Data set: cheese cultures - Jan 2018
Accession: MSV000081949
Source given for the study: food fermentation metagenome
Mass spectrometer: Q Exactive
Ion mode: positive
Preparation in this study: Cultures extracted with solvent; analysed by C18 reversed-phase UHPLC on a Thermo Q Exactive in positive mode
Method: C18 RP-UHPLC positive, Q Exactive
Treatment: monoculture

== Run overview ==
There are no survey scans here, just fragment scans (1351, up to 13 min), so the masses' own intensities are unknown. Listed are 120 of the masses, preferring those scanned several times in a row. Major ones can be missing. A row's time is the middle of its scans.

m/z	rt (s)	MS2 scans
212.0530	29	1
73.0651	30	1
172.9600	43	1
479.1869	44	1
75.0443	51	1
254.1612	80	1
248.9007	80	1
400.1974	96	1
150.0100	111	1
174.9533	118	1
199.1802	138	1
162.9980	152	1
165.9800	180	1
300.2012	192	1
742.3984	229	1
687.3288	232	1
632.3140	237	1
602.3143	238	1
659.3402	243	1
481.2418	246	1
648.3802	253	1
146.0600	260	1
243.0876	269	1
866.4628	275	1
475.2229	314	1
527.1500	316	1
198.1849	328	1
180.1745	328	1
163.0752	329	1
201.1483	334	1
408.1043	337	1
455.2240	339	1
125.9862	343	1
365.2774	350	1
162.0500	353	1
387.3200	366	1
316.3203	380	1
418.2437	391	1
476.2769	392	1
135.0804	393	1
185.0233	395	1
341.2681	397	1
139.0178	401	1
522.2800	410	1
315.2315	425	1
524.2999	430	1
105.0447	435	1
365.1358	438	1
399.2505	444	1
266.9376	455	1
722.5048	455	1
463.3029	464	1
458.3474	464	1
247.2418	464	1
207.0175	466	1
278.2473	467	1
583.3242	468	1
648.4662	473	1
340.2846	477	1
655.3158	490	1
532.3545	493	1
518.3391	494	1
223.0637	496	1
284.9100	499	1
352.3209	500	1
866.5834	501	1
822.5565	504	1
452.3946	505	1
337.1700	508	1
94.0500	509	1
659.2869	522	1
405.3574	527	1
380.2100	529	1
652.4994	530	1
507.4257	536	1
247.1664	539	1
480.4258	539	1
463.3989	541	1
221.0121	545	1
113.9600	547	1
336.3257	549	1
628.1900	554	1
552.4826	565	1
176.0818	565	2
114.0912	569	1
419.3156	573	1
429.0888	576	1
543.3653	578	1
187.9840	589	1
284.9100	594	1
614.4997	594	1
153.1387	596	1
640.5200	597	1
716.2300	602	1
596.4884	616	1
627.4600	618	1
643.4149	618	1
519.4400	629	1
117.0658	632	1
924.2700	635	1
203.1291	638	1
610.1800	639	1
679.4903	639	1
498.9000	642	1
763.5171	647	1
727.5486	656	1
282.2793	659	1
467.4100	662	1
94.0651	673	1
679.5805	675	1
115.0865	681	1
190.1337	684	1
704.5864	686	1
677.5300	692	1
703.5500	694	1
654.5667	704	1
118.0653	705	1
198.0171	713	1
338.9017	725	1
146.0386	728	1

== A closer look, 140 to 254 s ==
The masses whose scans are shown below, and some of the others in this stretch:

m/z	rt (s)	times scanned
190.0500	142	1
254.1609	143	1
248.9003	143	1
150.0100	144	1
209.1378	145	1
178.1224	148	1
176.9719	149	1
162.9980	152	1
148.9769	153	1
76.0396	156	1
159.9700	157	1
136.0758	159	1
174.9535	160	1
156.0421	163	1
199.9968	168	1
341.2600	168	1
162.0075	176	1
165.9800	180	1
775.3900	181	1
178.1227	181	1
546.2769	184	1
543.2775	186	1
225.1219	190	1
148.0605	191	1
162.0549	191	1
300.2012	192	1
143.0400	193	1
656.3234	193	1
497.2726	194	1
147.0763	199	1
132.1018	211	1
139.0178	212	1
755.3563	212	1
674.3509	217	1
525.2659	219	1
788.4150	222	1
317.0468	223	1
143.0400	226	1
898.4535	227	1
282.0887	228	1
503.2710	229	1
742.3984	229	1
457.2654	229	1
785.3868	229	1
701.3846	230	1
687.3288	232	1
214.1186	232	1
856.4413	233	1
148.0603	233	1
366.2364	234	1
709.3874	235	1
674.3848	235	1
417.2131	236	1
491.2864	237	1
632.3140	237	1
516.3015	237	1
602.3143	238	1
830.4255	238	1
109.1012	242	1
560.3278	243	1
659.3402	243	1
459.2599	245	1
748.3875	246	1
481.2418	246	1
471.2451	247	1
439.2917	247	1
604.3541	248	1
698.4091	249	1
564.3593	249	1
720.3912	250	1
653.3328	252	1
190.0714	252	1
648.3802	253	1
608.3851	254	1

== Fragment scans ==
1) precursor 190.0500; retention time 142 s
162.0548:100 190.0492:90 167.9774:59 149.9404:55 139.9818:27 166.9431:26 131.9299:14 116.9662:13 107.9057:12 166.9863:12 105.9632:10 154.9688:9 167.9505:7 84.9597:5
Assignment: Tentatively Kynurenic acid, O=C(O)c1cc(=O)c2ccccc2[nH]1 (C10H7NO3, [M+H]+). Some main peaks are unassigned, so the spectrum may be mixed.

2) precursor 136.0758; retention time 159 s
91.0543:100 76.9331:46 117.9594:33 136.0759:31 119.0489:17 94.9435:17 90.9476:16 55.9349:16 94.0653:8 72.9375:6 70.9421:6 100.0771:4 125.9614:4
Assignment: Composition C8H10NO+; not identified further.

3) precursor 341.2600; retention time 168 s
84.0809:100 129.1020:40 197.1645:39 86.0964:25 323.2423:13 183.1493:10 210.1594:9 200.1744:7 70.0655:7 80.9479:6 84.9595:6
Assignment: Low-mass fragments fit 86.0964 C5H12N+, 84.0809 C5H10N+, 70.0655 C4H8N+. Often a marker: 86.0964 (leucine or isoleucine immonium), 84.0809 (lysine or pipecolate immonium); isomers are possible. Formula candidates: C22H33N2O+, score 0.25. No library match.

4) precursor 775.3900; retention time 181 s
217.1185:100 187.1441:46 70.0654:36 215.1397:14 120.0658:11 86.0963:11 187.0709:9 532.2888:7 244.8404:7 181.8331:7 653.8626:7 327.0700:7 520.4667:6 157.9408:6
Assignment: Low-mass fragments fit 120.0658 C4H10NO3+, 86.0963 C5H12N+, 70.0654 C4H8N+. Often a marker: 70.0654 (proline immonium); isomers are possible. No confident formula. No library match.

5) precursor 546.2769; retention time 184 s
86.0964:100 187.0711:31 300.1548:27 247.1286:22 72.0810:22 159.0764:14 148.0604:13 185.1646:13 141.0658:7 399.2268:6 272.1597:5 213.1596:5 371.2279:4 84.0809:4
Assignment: Ion C23H40N5O10+, likely [M+H]+ of C23H39N5O10; structure open. Confidence 0.98.
Candidates for C23H39N5O10 [M+H]+, with the chance of each: CCC(C)C(NC(=O)C(CCC(=O)O)NC(=O)CN)C(=O)NC(C(=O)NC(CCC(=O)O)C(=O)O)C(C)C (in silico): 0.13 | other: 0.87
Peaks: 72.0810 = C4H10N+ | 86.0964 = C5H12N+ | 141.0658 = C6H9N2O2+ | 148.0604 = C5H10NO4+ | 159.0764 = C6H11N2O3+ | 185.1646 = C10H21N2O+ | 187.0711 = C7H11N2O4+ | 213.1596 = C11H21N2O2+ | 247.1286 = C10H19N2O5+ | 272.1597 = C12H22N3O4+ | 300.1548 = C13H22N3O5+

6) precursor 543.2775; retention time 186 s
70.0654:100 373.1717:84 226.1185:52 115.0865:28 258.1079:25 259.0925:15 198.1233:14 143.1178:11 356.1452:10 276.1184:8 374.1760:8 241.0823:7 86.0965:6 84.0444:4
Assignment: Ion C23H39N6O9+, likely [M+H]+ of C23H38N6O9; structure open. Confidence 0.99.
Candidates for C23H38N6O9 [M+H]+, with the chance of each: CCC(C)C(NC(=O)CN)C(=O)N1CCCC1C(=O)NC(CCC(N)=O)C(=O)NC(CCC(=O)O)C(=O)O (in silico): 0.10 | CC(C)CC(NC(=O)CN)C(=O)N1CCCC1C(=O)NC(CCC(N)=O)C(=O)NC(CCC(=O)O)C(=O)O (in silico): 0.07 | other: 0.83
Peaks: 70.0654 = C4H8N+ | 86.0965 = C5H12N+ | 115.0865 = C5H11N2O+ | 143.1178 = C7H15N2O+ | 198.1233 = C9H16N3O2+ | 226.1185 = C10H16N3O3+ | 258.1079 = C10H16N3O5+ | 276.1184 = C10H18N3O6+ | 356.1452 = C15H22N3O7+ | 373.1717 = C15H25N4O7+

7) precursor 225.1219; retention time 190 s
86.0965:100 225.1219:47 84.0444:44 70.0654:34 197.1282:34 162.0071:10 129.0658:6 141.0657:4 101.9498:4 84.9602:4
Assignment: Composition C11H17N2O3+; not identified further. Confidence 1.00.
Candidates, with the chance of each: Pyroglutamylleucine, CC(C)CC(NC(=O)C1CCC(=O)N1)C(=O)O as [M+H-H2O]+: 0.14 | CC(C)CC1NC(=O)C(CCC(=O)O)NC1=O as [M+H-H2O]+: 0.13 | CC(C)CC1NC(=O)C2CC(=O)CN2C1=O as [M+H]+ (in silico): 0.03 | other: 0.70
Peaks: 70.0654 = C4H8N+ | 84.0444 = C4H6NO+ | 86.0965 = C5H12N+ | 129.0658 = C5H9N2O2+ (C6H8O lost) | 141.0657 = C6H9N2O2+ (C5H8O lost) | 197.1282 = C10H17N2O2+ (CO lost) | 225.1219 = C11H17N2O3+ (precursor)

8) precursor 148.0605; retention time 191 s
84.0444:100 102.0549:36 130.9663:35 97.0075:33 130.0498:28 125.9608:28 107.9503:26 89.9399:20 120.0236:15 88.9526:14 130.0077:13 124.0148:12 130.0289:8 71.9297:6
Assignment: Tentatively glutamic acid, NC(CCC(=O)O)C(=O)O (C5H9NO4, [M+H]+).

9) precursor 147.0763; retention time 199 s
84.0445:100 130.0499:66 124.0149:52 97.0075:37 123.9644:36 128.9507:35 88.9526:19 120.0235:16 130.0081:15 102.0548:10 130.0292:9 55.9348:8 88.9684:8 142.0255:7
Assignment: Ion C5H11N2O3+, likely [M+H]+ of C5H10N2O3; structure open.

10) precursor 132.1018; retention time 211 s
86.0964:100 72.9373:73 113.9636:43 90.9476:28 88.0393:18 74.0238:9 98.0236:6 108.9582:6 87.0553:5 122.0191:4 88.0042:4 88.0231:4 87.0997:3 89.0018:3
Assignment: Ion C6H14NO2+, likely [M+H]+ of C6H13NO2; structure open. Some main peaks are unassigned, so the spectrum may be mixed.

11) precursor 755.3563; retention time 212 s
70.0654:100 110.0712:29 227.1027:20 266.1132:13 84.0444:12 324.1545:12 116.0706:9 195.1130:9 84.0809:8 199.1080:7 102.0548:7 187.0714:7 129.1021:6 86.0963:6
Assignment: Ion C32H51N8O13+, likely [M+H]+ of C32H50N8O13; structure open. Confidence 0.89.
Peaks: 70.0654 = C4H8N+ | 84.0444 = C4H6NO+ | 84.0809 = C5H10N+ | 86.0963 = C5H12N+ | 102.0548 = C4H8NO2+ | 110.0712 = C5H8N3+ | 116.0706 = C5H10NO2+ | 129.1021 = C6H13N2O+ | 187.0714 = C7H11N2O4+ | 195.1130 = C10H15N2O2+ | 199.1080 = C9H15N2O3+ | 227.1027 = C10H15N2O4+ | 266.1132 = C12H16N3O4+ | 324.1545 = C15H22N3O5+

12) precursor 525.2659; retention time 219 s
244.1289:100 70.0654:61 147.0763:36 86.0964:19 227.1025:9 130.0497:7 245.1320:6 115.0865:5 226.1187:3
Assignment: Composition C23H37N6O8+; not identified further. Confidence 0.94. Likely class: Polypeptides.
Peaks: 70.0654 = C4H8N+ | 86.0964 = C5H12N+ | 115.0865 = C5H11N2O+ | 130.0497 = C5H8NO3+ | 147.0763 = C5H11N2O3+ | 227.1025 = C10H15N2O4+ | 244.1289 = C10H18N3O4+

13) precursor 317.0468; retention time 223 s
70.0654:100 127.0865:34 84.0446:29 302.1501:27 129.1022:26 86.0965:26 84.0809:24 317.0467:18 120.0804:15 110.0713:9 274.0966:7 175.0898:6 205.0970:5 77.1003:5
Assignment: Low-mass fragments fit 110.0713 C5H8N3+, 86.0965 C5H12N+, 84.0809 C5H10N+, 84.0446 C4H6NO+, 70.0654 C4H8N+. Often a marker: 86.0965 (leucine or isoleucine immonium), 84.0809 (lysine or pipecolate immonium), 84.0446 (glutamate or glutamine fragment); isomers are possible. Formula candidates: C11H14ClN4O3S+, score 0.09. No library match.

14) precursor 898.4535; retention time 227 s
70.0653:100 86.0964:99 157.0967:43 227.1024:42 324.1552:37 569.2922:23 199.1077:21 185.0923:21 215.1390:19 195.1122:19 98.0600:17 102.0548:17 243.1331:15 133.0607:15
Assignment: Low-mass fragments fit 102.0548 C4H8NO2+, 98.0600 C5H8NO+, 86.0964 C5H12N+, 70.0653 C4H8N+. Often a marker: 86.0964 (leucine or isoleucine immonium), 70.0653 (proline immonium); isomers are possible. No confident formula. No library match.

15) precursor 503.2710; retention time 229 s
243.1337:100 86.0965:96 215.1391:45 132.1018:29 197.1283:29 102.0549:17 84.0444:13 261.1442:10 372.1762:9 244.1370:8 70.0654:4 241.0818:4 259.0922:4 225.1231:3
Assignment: [M+H]+ of C22H38N4O9; a weak lead is CC(C)CC(N)C(=O)NC(CCC(=O)O)C(=O)NC(CCC(=O)O)C(=O)NC(CC(C)C)C(=O)O or something close to it. Confidence 0.52. Likely class: Polypeptides.
Candidates for C22H38N4O9 [M+H]+, with the chance of each: CC(C)CC(N)C(=O)NC(CCC(=O)O)C(=O)NC(CCC(=O)O)C(=O)NC(CC(C)C)C(=O)O: 0.34 | other: 0.66
Peaks: 70.0654 = C4H8N+ | 84.0444 = C4H6NO+ | 86.0965 = C5H12N+ | 102.0549 = C4H8NO2+ | 132.1018 = C6H14NO2+ | 197.1283 = C10H17N2O2+ | 215.1391 = C10H19N2O3+ | 241.0818 = C10H13N2O5+ | 243.1337 = C11H19N2O4+ | 261.1442 = C11H21N2O5+ | 372.1762 = C16H26N3O7+

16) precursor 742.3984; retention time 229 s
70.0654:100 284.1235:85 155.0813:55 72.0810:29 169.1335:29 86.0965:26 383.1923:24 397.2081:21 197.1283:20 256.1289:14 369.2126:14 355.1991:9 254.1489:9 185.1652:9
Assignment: Ion C33H56N7O12+, likely [M+H]+ of C33H55N7O12; structure open. Confidence 0.97.
Candidates for C33H55N7O12 [M+H]+, with the chance of each: CCC(C)C(NC(=O)C(CCC(=O)O)NC(=O)CNC(=O)C1CCCN1C(=O)C(N)C(C)C)C(=O)NC(C(=O)NC(CCC(=O)O)C(=O)O)C(C)C: 0.43 | CC(C)CC(NC(=O)C(CCC(=O)O)NC(=O)CNC(=O)C1CCCN1C(=O)C(N)C(C)C)C(=O)NC(C(=O)NC(CCC(=O)O)C(=O)O)C(C)C (in silico): 0.03 | other: 0.54
Peaks: 70.0654 = C4H8N+ | 72.0810 = C4H10N+ | 86.0965 = C5H12N+ | 155.0813 = C7H11N2O2+ | 169.1335 = C9H17N2O+ | 185.1652 = C10H21N2O+ | 197.1283 = C10H17N2O2+ | 254.1489 = C12H20N3O3+ | 256.1289 = C11H18N3O4+ | 284.1235 = C12H18N3O5+

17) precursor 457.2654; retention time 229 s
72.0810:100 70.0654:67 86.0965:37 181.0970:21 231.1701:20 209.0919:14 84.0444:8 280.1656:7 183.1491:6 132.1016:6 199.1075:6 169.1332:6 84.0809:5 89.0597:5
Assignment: Ion C21H37N4O7+, likely [M+H]+ of C21H36N4O7; structure open. Confidence 0.98. Likely class: Polypeptides.
Candidates for C21H36N4O7 [M+H]+, with the chance of each: CC(C)CC(NC(=O)C(NC(=O)C1CCCN1C(=O)C(N)CCC(=O)O)C(C)C)C(=O)O (in silico): 0.13 | CCC(C)C(NC(=O)C(NC(=O)C1CCCN1C(=O)C(N)CCC(=O)O)C(C)C)C(=O)O (in silico): 0.06 | other: 0.81
Peaks: 70.0654 = C4H8N+ | 72.0810 = C4H10N+ | 84.0444 = C4H6NO+ | 84.0809 = C5H10N+ | 86.0965 = C5H12N+ | 89.0597 = C4H9O2+ | 132.1016 = C6H14NO2+ | 169.1332 = C9H17N2O+ | 181.0970 = C9H13N2O2+ | 183.1491 = C10H19N2O+ | 199.1075 = C9H15N2O3+ | 209.0919 = C10H13N2O3+ | 231.1701 = C11H23N2O3+ | 280.1656 = C14H22N3O3+

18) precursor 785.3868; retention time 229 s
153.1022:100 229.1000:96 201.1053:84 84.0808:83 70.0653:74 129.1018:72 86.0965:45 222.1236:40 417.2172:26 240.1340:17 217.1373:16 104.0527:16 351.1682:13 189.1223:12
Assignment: Ion C34H57N8O11S+, likely [M+H]+ of C34H56N8O11S; structure open. Confidence 0.93. Likely class: Polypeptides.
Peaks: 70.0653 = C4H8N+ | 84.0808 = C5H10N+ | 86.0965 = C5H12N+ | 104.0527 = C4H10NS+ | 129.1018 = C6H13N2O+ | 153.1022 = C8H13N2O+ | 217.1373 = C10H21N2OS+ | 222.1236 = C11H16N3O2+ | 240.1340 = C11H18N3O3+

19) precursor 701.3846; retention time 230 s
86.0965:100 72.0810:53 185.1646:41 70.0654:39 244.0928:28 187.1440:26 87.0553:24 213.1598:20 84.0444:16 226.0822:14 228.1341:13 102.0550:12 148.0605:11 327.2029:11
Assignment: Ion C30H53N8O11+, likely [M+H]+ of C30H52N8O11; structure open. Confidence 0.96. Likely class: Carboxylic acids and derivatives.
Peaks: 70.0654 = C4H8N+ | 72.0810 = C4H10N+ | 84.0444 = C4H6NO+ | 86.0965 = C5H12N+ | 87.0553 = C3H7N2O+ | 102.0550 = C4H8NO2+ | 148.0605 = C5H10NO4+ | 185.1646 = C10H21N2O+ | 187.1440 = C9H19N2O2+ | 213.1598 = C11H21N2O2+ | 226.0822 = C9H12N3O4+ | 228.1341 = C10H18N3O3+ | 244.0928 = C9H14N3O5+

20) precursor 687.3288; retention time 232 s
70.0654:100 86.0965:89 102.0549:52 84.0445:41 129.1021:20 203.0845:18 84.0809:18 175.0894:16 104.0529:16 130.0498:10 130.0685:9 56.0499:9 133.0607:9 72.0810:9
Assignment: Low-mass fragments fit 130.0498 C5H8NO3+, 102.0549 C4H8NO2+, 86.0965 C5H12N+, 84.0809 C5H10N+, 84.0445 C4H6NO+, 72.0810 C4H10N+, 70.0654 C4H8N+, 56.0499 C3H6N+. Often a marker: 86.0965 (leucine or isoleucine immonium), 84.0809 (lysine or pipecolate immonium), 84.0445 (glutamate or glutamine fragment); isomers are possible. No confident formula. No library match.

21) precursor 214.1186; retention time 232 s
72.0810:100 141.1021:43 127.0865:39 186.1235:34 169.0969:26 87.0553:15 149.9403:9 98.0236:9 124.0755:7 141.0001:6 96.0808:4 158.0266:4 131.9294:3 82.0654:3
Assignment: Composition C9H16N3O3+; not identified further. Confidence 0.92. Likely class: Carboxylic acids and derivatives.
Candidates, with the chance of each: Asn-Val, CC(C)C(NC(=O)C(N)CC(N)=O)C(=O)O as [M+H-H2O]+: 0.14 | 2-[(2S,5S)-3,6-dioxo-5-propan-2-ylpiperazin-2-yl]acetamide, CC(C)C1NC(=O)C(CC(N)=O)NC1=O as [M+H]+ (in silico): 0.07 | other: 0.79
Peaks: 72.0810 = C4H10N+ | 87.0553 = C3H7N2O+ | 98.0236 = C4H4NO2+ | 124.0755 = C7H10NO+ (C2H6N2O2 lost) | 127.0865 = C6H11N2O+ (C3H5NO2 lost) | 141.1021 = C7H13N2O+ (C2H3NO2 lost) | 169.0969 = C8H13N2O2+ (CH3NO lost) | 186.1235 = C8H16N3O2+ (CO lost)

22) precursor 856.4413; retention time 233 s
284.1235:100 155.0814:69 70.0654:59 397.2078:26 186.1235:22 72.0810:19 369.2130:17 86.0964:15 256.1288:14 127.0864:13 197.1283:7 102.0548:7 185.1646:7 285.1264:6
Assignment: Ion C37H62N9O14+, likely [M+H]+ of C37H61N9O14; structure open. Confidence 0.98. Likely class: Carboxylic acids and derivatives.
Peaks: 70.0654 = C4H8N+ | 72.0810 = C4H10N+ | 86.0964 = C5H12N+ | 102.0548 = C4H8NO2+ | 127.0864 = C6H11N2O+ | 155.0814 = C7H11N2O2+ | 185.1646 = C10H21N2O+ | 186.1235 = C8H16N3O2+ | 197.1283 = C10H17N2O2+ | 256.1288 = C11H18N3O4+ | 284.1235 = C12H18N3O5+

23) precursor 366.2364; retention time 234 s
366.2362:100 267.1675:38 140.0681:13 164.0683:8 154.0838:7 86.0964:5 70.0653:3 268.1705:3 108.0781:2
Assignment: Ion C17H33N3NaO4+, likely [M+Na]+ of C17H33N3O4; structure open. Confidence 1.00.
Peaks: 70.0653 = C4H8N+ | 86.0964 = C5H12N+ | 108.0781 = C5H11NNa+ | 140.0681 = C5H11NNaO2+ | 154.0838 = C6H13NNaO2+ | 164.0683 = C7H11NNaO2+ | 267.1675 = C12H24N2NaO3+ (C5H9NO lost) | 366.2362 = C17H33N3NaO4+ (precursor)

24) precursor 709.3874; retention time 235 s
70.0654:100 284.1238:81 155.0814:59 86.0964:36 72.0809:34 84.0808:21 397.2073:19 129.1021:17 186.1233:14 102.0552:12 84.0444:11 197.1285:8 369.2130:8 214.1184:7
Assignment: Ion C32H53N8O10+, likely [M+H]+ of C32H52N8O10; structure open. Confidence 0.96. Likely class: Carboxylic acids and derivatives.
Peaks: 70.0654 = C4H8N+ | 72.0809 = C4H10N+ | 84.0444 = C4H6NO+ | 84.0808 = C5H10N+ | 86.0964 = C5H12N+ | 102.0552 = C4H8NO2+ | 129.1021 = C6H13N2O+ | 155.0814 = C7H11N2O2+ | 186.1233 = C8H16N3O2+ | 197.1285 = C10H17N2O2+ | 214.1184 = C9H16N3O3+ | 284.1238 = C12H18N3O5+

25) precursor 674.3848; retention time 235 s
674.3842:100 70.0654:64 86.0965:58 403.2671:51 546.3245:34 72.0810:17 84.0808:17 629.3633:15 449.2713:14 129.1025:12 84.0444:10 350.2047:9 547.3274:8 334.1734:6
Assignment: Ion C31H53N7NaO8+, likely [M+Na]+ of C31H53N7O8; structure open. Confidence 0.89.
Peaks: 70.0654 = C4H8N+ | 72.0810 = C4H10N+ | 84.0444 = C4H6NO+ | 84.0808 = C5H10N+ | 86.0965 = C5H12N+ | 129.1025 = C6H13N2O+ | 629.3633 = C30H50N6NaO7+ (CH3NO lost) | 674.3842 = C31H53N7NaO8+ (precursor)

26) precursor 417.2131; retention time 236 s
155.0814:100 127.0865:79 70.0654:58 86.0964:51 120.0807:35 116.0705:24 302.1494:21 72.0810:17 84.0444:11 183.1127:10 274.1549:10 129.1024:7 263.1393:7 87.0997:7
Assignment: Ion C21H29N4O5+, likely [M+H]+ of C21H28N4O5; structure open. Confidence 0.97. Likely class: Polypeptides.
Candidates for C21H28N4O5 [M+H]+, with the chance of each: NCC(=O)N1CCCC1C(=O)NC(Cc1ccccc1)C(=O)N1CCCC1C(=O)O (in silico): 0.21 | other: 0.79
Peaks: 70.0654 = C4H8N+ | 72.0810 = C4H10N+ | 84.0444 = C4H6NO+ | 86.0964 = C5H12N+ | 116.0705 = C5H10NO2+ | 120.0807 = C8H10N+ | 127.0865 = C6H11N2O+ | 129.1024 = C6H13N2O+ | 155.0814 = C7H11N2O2+ | 183.1127 = C9H15N2O2+ | 263.1393 = C14H19N2O3+ | 274.1549 = C15H20N3O2+ | 302.1494 = C16H20N3O3+

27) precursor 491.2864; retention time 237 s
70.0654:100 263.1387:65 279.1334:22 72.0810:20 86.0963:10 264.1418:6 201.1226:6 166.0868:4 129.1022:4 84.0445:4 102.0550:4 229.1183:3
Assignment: Ion C25H39N4O6+, likely [M+H]+ of C25H38N4O6; structure open. Confidence 0.99.
Peaks: 70.0654 = C4H8N+ | 72.0810 = C4H10N+ | 86.0963 = C5H12N+ | 166.0868 = C9H12NO2+ | 201.1226 = C9H17N2O3+ | 263.1387 = C14H19N2O3+ | 279.1334 = C14H19N2O4+

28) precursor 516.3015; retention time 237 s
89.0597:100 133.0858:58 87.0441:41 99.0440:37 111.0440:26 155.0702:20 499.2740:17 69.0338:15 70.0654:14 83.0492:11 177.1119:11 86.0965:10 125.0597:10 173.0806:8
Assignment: Tentative composition C22H46NO12+. Confidence 0.69.
Candidates for C22H42O12 [M+NH4]+, with the chance of each: OCCOCCOCCOCCOC1COC2C(OCCOCCOCCOCCO)COC12: 0.28 | O=C(CCCCC(=O)OCCOCCOCCOCCO)OCCOCCOCCOCCO: 0.06 | OCCOCCOCCOCCOCCOC1COC2C(OCCOCCOCCO)COC12 (in silico): 0.03 | other: 0.63
Peaks: 69.0338 = C4H5O+ | 83.0492 = C5H7O+ | 87.0441 = C4H7O2+ | 89.0597 = C4H9O2+ | 99.0440 = C5H7O2+ | 111.0440 = C6H7O2+ | 125.0597 = C7H9O2+ | 133.0858 = C6H13O3+ | 155.0702 = C8H11O3+ | 173.0806 = C8H13O4+ | 177.1119 = C8H17O4+ | 499.2740 = C22H43O12+ (NH3 lost)

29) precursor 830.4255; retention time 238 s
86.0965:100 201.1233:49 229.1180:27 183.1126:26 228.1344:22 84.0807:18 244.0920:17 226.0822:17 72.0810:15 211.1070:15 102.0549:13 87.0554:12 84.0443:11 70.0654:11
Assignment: Ion C35H60N9O14+, likely [M+H]+ of C35H59N9O14; structure open. Confidence 0.81.
Peaks: 70.0654 = C4H8N+ | 72.0810 = C4H10N+ | 84.0443 = C4H6NO+ | 84.0807 = C5H10N+ | 86.0965 = C5H12N+ | 87.0554 = C3H7N2O+ | 102.0549 = C4H8NO2+ | 183.1126 = C9H15N2O2+ | 201.1233 = C9H17N2O3+ | 211.1070 = C10H15N2O3+ | 226.0822 = C9H12N3O4+ | 228.1344 = C10H18N3O3+ | 229.1180 = C10H17N2O4+ | 244.0920 = C9H14N3O5+

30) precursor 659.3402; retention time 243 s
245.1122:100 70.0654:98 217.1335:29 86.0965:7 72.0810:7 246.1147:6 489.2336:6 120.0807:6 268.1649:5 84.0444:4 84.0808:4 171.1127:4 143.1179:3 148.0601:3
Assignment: [M+H]+ of C32H46N6O9; probably CC(NC(=O)C(N)C(C)C)C(=O)N1CCCC1C(=O)NC(Cc1ccccc1)C(=O)N1CCCC1C(=O)NC(CCC(=O)O)C(=O)O or a near isomer. Confidence 0.73. Likely class: Carboxylic acids and derivatives.
Peaks: 70.0654 = C4H8N+ | 72.0810 = C4H10N+ | 84.0444 = C4H6NO+ | 84.0808 = C5H10N+ | 86.0965 = C5H12N+ | 120.0807 = C8H10N+ | 217.1335 = C13H17N2O+ | 245.1122 = C10H17N2O5+ | 268.1649 = C13H22N3O3+ | 489.2336 = C24H33N4O7+

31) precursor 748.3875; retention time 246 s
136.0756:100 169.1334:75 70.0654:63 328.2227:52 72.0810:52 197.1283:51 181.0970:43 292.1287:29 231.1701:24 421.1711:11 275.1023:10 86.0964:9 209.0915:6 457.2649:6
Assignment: [M+H]+ of C35H53N7O11; a weak lead is CC(C)CC(NC(=O)C(NC(=O)C1CCCN1C(=O)C(CCC(=O)O)NC(=O)C(CCC(N)=O)NC(=O)C(N)Cc1ccc(O)cc1)C(C)C)C(=O)O or something close to it. Confidence 0.54.
Peaks: 70.0654 = C4H8N+ | 72.0810 = C4H10N+ | 86.0964 = C5H12N+ | 136.0756 = C8H10NO+ | 169.1334 = C9H17N2O+ | 181.0970 = C9H13N2O2+ | 197.1283 = C10H17N2O2+ | 209.0915 = C10H13N2O3+ | 231.1701 = C11H23N2O3+ | 275.1023 = C14H15N2O4+ | 292.1287 = C14H18N3O4+ | 328.2227 = C16H30N3O4+

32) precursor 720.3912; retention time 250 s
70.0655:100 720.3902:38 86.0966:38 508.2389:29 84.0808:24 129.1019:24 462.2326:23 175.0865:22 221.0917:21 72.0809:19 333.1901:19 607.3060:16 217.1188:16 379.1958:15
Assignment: Ion C32H55N7NaO10+, likely [M+Na]+ of C32H55N7O10; structure open. A better scan would help confirm this. Confidence 0.87.
Peaks: 70.0655 = C4H8N+ | 72.0809 = C4H10N+ | 84.0808 = C5H10N+ | 86.0966 = C5H12N+ | 129.1019 = C6H13N2O+ | 175.0865 = C10H11N2O+ | 221.0917 = C11H13N2O3+ | 720.3902 = C32H55N7NaO10+ (precursor)

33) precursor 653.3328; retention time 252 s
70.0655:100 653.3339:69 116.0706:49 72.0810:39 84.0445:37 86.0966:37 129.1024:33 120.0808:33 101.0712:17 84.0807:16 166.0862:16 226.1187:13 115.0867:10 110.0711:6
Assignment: Low-mass fragments fit 129.1024 C6H13N2O+, 120.0808 C8H10N+, 116.0706 C5H10NO2+, 115.0867 C5H11N2O+, 110.0711 C5H8N3+, 101.0712 C4H9N2O+, 86.0966 C5H12N+, 84.0807 C5H10N+, 84.0445 C4H6NO+, 72.0810 C4H10N+, 70.0655 C4H8N+. Often a marker: 120.0808 (phenylalanine immonium), 86.0966 (leucine or isoleucine immonium), 84.0807 (lysine or pipecolate immonium); isomers are possible. No confident formula. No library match.

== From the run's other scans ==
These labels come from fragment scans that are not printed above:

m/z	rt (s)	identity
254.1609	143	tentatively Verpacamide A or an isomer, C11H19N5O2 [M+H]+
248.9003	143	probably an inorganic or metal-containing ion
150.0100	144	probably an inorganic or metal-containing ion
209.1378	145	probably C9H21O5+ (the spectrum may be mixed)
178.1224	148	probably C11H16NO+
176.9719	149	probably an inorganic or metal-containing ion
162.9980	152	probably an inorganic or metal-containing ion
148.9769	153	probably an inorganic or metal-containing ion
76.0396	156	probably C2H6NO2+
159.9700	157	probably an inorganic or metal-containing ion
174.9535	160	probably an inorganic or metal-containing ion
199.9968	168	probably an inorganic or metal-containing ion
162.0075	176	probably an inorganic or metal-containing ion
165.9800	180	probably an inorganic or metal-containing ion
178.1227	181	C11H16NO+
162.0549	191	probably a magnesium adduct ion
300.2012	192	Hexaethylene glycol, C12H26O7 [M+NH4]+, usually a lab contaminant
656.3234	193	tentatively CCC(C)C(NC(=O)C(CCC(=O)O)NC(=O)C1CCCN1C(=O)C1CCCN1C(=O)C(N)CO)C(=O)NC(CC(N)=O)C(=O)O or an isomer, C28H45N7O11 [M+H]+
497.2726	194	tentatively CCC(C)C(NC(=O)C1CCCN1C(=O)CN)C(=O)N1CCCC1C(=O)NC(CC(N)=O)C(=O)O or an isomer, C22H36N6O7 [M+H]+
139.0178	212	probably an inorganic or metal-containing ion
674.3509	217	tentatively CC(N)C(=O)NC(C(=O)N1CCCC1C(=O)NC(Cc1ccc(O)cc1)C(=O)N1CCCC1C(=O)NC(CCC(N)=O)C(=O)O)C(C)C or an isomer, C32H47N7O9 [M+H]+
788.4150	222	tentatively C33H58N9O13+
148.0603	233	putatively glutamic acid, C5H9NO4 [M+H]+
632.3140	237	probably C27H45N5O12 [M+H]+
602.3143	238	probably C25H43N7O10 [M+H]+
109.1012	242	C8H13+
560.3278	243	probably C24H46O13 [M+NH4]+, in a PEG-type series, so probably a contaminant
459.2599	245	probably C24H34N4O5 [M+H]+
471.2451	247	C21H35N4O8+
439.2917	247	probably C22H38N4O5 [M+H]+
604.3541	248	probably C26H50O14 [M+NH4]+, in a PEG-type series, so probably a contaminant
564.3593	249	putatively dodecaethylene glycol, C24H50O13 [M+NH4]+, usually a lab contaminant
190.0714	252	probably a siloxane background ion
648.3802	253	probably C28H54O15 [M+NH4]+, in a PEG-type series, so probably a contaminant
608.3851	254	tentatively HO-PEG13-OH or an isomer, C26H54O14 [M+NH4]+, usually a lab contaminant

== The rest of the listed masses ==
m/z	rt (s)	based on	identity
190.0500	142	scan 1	tentatively Kynurenic acid, C10H7NO3 [M+H]+ (the spectrum may be mixed)
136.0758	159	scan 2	probably C8H10NO+
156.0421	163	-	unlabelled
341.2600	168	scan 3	unlabelled
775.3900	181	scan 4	unlabelled
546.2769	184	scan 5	probably C23H39N5O10 [M+H]+
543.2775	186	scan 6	probably C23H38N6O9 [M+H]+
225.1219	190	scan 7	C11H17N2O3+
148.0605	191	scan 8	tentatively glutamic acid, C5H9NO4 [M+H]+
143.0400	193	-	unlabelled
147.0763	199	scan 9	probably C5H10N2O3 [M+H]+
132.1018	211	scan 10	probably C6H13NO2 [M+H]+ (the spectrum may be mixed)
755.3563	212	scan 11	probably C32H50N8O13 [M+H]+
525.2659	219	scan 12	C23H37N6O8+
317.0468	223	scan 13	unlabelled
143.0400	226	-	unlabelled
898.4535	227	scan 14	unlabelled
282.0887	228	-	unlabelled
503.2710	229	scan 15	tentatively CC(C)CC(N)C(=O)NC(CCC(=O)O)C(=O)NC(CCC(=O)O)C(=O)NC(CC(C)C)C(=O)O or an isomer, C22H38N4O9 [M+H]+
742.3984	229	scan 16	probably C33H55N7O12 [M+H]+
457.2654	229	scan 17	probably C21H36N4O7 [M+H]+
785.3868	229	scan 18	probably C34H56N8O11S [M+H]+
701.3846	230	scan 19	probably C30H52N8O11 [M+H]+
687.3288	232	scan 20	unlabelled
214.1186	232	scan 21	C9H16N3O3+
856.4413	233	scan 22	probably C37H61N9O14 [M+H]+
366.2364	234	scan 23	probably C17H33N3O4 [M+Na]+
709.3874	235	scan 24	probably C32H52N8O10 [M+H]+
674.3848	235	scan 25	probably C31H53N7O8 [M+Na]+
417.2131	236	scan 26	probably C21H28N4O5 [M+H]+
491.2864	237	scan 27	probably C25H38N4O6 [M+H]+
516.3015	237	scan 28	tentatively C22H46NO12+, in a PEG-type series, so probably a contaminant
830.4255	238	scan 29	probably C35H59N9O14 [M+H]+
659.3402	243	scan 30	likely CC(NC(=O)C(N)C(C)C)C(=O)N1CCCC1C(=O)NC(Cc1ccccc1)C(=O)N1CCCC1C(=O)NC(CCC(=O)O)C(=O)O or an isomer, C32H46N6O9 [M+H]+
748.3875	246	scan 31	tentatively CC(C)CC(NC(=O)C(NC(=O)C1CCCN1C(=O)C(CCC(=O)O)NC(=O)C(CCC(N)=O)NC(=O)C(N)Cc1ccc(O)cc1)C(C)C)C(=O)O or an isomer, C35H53N7O11 [M+H]+
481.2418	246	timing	probably [M+Na]+ of the molecule that gives 459.2599 (C24H34N4O5)
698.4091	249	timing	probably [M+H]+ of the molecule that gives 720.3912 (C32H55N7O10)
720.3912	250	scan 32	probably C32H55N7O10 [M+Na]+
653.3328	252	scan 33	unlabelled

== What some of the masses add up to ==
- At 245 s, 2 masses probably come from one molecule, C24H34N4O5: 459.2599 [M+H]+ and 481.2418 [M+Na]+.
- At 250 s, 2 masses probably come from one molecule, C32H55N7O10: 720.3912 [M+Na]+ and 698.4091 [M+H]+.